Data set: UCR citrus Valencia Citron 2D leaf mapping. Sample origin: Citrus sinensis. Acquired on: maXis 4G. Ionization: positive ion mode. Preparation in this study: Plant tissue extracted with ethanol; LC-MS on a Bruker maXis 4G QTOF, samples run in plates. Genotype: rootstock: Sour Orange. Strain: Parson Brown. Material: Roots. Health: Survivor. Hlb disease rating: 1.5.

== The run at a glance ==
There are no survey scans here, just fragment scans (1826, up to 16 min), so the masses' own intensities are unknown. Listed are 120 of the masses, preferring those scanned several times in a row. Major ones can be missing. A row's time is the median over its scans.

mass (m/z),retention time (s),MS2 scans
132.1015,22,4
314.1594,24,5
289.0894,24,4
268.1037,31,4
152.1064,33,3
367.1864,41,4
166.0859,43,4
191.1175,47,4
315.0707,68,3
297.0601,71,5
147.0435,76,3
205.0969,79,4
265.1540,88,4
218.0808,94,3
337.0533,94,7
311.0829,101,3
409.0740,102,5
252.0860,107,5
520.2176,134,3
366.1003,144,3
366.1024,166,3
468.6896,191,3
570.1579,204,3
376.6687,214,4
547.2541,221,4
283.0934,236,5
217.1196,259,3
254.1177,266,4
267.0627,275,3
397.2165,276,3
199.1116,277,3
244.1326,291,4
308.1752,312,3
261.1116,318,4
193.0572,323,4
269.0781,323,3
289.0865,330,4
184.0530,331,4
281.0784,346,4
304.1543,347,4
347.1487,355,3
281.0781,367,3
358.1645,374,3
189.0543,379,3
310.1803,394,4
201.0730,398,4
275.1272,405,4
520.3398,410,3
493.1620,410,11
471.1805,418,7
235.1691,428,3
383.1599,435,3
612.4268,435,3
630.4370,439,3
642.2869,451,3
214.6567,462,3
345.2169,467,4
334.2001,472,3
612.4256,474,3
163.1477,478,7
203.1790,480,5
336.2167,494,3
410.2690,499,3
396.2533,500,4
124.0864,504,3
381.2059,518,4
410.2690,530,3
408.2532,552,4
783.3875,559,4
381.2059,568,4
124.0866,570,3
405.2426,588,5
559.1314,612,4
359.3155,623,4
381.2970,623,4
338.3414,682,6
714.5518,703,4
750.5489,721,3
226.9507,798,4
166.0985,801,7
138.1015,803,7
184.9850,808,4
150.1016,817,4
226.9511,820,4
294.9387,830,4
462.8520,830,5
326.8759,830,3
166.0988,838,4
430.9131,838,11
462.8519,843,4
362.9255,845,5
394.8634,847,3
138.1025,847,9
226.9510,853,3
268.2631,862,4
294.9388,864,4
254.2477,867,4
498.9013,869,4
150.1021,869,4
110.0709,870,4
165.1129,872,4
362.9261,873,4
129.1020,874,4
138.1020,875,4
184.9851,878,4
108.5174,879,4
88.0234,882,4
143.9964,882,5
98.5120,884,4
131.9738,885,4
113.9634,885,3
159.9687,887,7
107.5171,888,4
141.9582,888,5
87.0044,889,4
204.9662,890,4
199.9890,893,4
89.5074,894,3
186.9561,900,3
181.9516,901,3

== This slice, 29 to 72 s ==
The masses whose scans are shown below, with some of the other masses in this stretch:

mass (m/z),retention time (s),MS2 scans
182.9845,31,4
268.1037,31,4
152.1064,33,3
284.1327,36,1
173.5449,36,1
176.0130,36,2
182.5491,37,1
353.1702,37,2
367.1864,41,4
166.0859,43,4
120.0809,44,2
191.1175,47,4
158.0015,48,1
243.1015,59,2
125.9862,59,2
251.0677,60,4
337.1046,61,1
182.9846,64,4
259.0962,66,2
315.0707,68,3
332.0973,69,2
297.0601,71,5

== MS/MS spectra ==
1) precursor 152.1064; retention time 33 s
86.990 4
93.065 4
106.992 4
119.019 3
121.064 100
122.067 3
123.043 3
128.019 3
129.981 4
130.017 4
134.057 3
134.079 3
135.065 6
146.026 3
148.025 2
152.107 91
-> The ion is C9H14NO+. This scan alone may not settle the call. (p = 0.96).
Peaks: 121.064 C8H9O+; 152.107 precursor

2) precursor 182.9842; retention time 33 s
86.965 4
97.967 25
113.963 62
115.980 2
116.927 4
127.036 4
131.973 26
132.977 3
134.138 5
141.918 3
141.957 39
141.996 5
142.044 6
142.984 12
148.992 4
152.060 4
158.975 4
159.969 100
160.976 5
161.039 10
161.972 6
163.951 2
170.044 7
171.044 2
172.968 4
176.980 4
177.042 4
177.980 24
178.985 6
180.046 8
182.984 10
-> Likely inorganic or metal-containing ion. (p = 0.80)

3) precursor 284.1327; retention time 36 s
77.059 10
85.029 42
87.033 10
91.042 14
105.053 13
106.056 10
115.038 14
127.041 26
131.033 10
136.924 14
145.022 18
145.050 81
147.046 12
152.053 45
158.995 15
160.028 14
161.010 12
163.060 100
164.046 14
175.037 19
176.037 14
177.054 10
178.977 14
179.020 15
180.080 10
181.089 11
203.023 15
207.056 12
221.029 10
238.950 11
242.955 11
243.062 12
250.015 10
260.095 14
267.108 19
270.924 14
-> The ion is C10H22NO8+. This scan alone may not settle the call. (p = 0.94).
Peaks: 77.059 C3H9O2+; 85.029 C4H5O2+; 105.053 C4H9O3+; 115.038 C5H7O3+; 131.033 C5H7O4+; 145.050 C6H9O4+; 163.060 C6H11O5+; 267.108 C10H19O8+

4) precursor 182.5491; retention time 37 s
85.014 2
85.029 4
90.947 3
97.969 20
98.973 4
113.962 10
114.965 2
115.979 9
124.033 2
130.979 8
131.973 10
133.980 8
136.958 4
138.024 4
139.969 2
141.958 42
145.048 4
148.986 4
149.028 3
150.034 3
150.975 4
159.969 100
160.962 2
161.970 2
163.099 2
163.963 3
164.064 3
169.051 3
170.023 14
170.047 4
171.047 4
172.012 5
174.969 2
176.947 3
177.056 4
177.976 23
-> Likely inorganic or metal-containing ion. (p = 0.80)

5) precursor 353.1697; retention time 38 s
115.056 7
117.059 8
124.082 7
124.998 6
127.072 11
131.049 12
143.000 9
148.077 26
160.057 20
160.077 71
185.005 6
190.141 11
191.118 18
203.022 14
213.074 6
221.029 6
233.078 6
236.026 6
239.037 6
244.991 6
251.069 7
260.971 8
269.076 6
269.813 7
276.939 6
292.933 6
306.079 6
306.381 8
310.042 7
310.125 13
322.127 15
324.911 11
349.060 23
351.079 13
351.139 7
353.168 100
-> The ion is C17H25N2O6+. This scan alone may not settle the call.

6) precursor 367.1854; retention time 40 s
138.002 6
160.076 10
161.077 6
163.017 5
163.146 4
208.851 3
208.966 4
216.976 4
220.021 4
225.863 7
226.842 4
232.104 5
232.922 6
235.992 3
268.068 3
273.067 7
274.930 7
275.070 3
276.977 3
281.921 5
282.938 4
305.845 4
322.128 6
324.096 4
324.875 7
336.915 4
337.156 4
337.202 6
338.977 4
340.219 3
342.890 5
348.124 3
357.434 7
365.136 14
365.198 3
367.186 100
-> The ion is C18H27N2O6+. This scan alone may not settle the call.

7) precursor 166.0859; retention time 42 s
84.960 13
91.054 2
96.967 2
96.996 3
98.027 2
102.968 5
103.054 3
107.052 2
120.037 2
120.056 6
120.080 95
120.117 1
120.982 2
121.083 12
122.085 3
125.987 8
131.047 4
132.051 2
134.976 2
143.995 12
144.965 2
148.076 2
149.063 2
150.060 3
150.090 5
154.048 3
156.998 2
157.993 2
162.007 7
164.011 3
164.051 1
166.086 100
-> Best structure, with high confidence: Phenylalanine, NC(Cc1ccccc1)C(=O)O (C9H11NO2, [M+H]+). This scan alone may not settle the call. (p = 0.91).
Peaks: 120.080 C8H10N+ phenylalanine immonium; 166.086 precursor
Structure candidates for C9H11NO2 [M+H]+, most likely first: Phenylalanine, NC(Cc1ccccc1)C(=O)O (91%); none of these (9%)

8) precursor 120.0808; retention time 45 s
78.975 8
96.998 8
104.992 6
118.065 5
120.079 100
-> Best ion formula, uncertain: C8H10N+.

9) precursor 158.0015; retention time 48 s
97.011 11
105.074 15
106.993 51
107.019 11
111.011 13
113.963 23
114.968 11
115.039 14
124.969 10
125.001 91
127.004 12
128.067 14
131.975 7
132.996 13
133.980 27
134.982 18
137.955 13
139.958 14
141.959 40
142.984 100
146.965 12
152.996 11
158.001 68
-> Likely inorganic or metal-containing ion. This scan alone may not settle the call. (p = 0.72)

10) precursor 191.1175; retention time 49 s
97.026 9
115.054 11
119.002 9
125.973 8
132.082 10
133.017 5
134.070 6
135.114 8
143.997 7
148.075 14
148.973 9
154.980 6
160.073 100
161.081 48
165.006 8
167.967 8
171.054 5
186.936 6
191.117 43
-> The ion is C11H15N2O+. This scan alone may not settle the call. Some main peaks are unassigned, so the spectrum may be mixed.

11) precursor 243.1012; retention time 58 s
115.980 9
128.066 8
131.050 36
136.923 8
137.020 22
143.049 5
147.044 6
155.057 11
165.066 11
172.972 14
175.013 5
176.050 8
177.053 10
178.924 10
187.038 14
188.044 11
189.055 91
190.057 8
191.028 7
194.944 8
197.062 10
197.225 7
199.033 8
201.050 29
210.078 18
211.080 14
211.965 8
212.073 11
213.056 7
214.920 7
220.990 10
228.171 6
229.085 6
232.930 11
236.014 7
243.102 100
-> Best ion formula, uncertain: C15H15O3+.

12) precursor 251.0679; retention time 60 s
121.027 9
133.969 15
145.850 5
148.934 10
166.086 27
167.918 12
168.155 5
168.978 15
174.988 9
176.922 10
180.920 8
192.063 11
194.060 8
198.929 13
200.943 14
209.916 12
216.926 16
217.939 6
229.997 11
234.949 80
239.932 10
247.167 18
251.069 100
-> The ion is C14H12NaO3+. This ion alone may not settle the call. Some main peaks are unassigned, so the spectrum may be mixed.

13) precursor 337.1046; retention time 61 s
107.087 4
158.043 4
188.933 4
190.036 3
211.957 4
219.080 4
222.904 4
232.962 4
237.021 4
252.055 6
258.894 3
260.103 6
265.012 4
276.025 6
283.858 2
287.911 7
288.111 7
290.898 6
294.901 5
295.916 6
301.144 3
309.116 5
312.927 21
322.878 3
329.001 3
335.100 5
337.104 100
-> Best ion formula, uncertain: C18H18NaO5+. This ion alone may not settle the call.

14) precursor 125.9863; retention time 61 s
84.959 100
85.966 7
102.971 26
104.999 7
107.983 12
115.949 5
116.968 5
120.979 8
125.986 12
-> Likely calcium adduct ion: CaC3H4NO2+. (p = 0.65)

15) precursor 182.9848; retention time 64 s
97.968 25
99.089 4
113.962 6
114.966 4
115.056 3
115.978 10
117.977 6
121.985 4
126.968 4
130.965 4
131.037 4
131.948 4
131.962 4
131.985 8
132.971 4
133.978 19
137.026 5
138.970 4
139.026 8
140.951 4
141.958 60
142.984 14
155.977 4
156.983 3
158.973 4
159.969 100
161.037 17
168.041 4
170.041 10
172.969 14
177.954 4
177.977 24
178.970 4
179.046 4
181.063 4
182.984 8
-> Likely inorganic or metal-containing ion. This scan alone may not settle the call. (p = 0.78)

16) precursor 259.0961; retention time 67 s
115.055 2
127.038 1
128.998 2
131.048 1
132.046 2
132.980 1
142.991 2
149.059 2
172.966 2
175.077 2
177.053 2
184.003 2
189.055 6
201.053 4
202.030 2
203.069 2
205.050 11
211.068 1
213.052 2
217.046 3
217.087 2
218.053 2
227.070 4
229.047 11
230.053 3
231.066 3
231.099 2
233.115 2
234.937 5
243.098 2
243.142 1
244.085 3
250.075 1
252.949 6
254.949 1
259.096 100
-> Best ion formula, uncertain: C15H15O4+.

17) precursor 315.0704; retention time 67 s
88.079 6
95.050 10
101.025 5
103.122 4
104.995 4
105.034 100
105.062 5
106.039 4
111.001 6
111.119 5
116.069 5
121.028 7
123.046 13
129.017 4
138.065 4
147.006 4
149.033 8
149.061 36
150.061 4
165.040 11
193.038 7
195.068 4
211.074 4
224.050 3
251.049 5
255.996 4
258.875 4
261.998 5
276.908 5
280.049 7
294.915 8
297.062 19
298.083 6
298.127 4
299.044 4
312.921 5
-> [M+H]+ of C13H14O9; best candidate, uncertain: 2-benzoyloxy-3,4,5-trihydroxyhexanedioic acid, O=C(OC(C(=O)O)C(O)C(O)C(O)C(=O)O)c1ccccc1. This scan alone may not settle the call. (p = 0.59).
Peaks: 95.050 C6H7O+; 101.025 C4H5O3+; 105.034 C7H5O+; 121.028 C7H5O2+; 129.017 C5H5O4+; 165.040 C5H9O6+; 297.062 C13H13O8+
Structure candidates for C13H14O9 [M+H]+, most likely first: 2-benzoyloxy-3,4,5-trihydroxyhexanedioic acid, O=C(OC(C(=O)O)C(O)C(O)C(O)C(=O)O)c1ccccc1 (59%); none of these (41%)

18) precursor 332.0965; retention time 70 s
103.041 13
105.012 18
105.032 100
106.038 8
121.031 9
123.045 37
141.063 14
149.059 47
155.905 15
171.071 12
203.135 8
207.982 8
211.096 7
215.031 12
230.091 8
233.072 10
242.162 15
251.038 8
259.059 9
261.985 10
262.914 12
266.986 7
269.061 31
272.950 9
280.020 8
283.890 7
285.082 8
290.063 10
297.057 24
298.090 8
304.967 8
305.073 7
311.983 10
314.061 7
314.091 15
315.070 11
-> Comes out with scan 17, and together they fit one molecule, C13H14O9, as [M+H]+ there and [M+NH4]+ here. The ion is then C13H18NO9+.
Peaks: 105.032 C7H5O+; 123.045 C7H7O2+; 149.059 C9H9O2+; 211.096 C11H15O4+; 251.038 C8H11O9+; 315.070 C13H15O9+
Structure candidates for C13H14O9 [M+NH4]+, most likely first: 2-benzoyloxy-3,4,5-trihydroxyhexanedioic acid, O=C(OC(C(=O)O)C(O)C(O)C(O)C(=O)O)c1ccccc1 (45%); O=C(OC(C(O)C(=O)O)C(O)C(O)C(=O)O)c1ccccc1 (in silico) (4%); none of these (51%)

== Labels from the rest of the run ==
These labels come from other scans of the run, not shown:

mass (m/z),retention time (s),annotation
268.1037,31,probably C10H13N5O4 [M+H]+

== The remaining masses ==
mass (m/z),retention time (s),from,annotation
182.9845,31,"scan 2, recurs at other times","probably an inorganic or metal-containing ion (perhaps background, or a peak's tail)"
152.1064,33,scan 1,probably C9H14NO+
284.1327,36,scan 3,probably C10H22NO8+
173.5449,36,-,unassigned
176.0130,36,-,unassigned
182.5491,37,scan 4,probably an inorganic or metal-containing ion
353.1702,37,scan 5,probably C17H25N2O6+
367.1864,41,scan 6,probably C18H27N2O6+
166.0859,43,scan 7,"likely Phenylalanine, C9H11NO2 [M+H]+"
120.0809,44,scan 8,tentatively C8H10N+
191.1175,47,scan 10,probably C11H15N2O+ (the spectrum may be mixed)
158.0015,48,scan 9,probably an inorganic or metal-containing ion
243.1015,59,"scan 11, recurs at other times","tentatively C15H15O3+ (perhaps background, or a peak's tail)"
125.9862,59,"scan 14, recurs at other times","probably a calcium adduct ion (perhaps background, or a peak's tail)"
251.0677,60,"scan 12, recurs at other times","probably C14H12NaO3+ (the spectrum may be mixed) (perhaps background, or a peak's tail)"
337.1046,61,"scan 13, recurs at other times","tentatively C18H18NaO5+ (perhaps background, or a peak's tail)"
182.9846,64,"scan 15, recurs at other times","probably an inorganic or metal-containing ion (perhaps background, or a peak's tail)"
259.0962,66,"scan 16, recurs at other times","tentatively C15H15O4+ (perhaps background, or a peak's tail)"
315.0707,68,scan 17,"tentatively 2-benzoyloxy-3,4,5-trihydroxyhexanedioic acid, C13H14O9 [M+H]+"
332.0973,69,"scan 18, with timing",probably [M+NH4]+ of the molecule that gives 315.0707 (C13H14O9)
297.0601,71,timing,probably [M+H-H2O]+ of the molecule that gives 315.0707 (C13H14O9)

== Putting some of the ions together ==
- At 68 s, 3 masses probably come from one molecule, tentatively 2-benzoyloxy-3,4,5-trihydroxyhexanedioic acid (C13H14O9): 315.0707 [M+H]+, 332.0973 [M+NH4]+ and 297.0601 [M+H-H2O]+.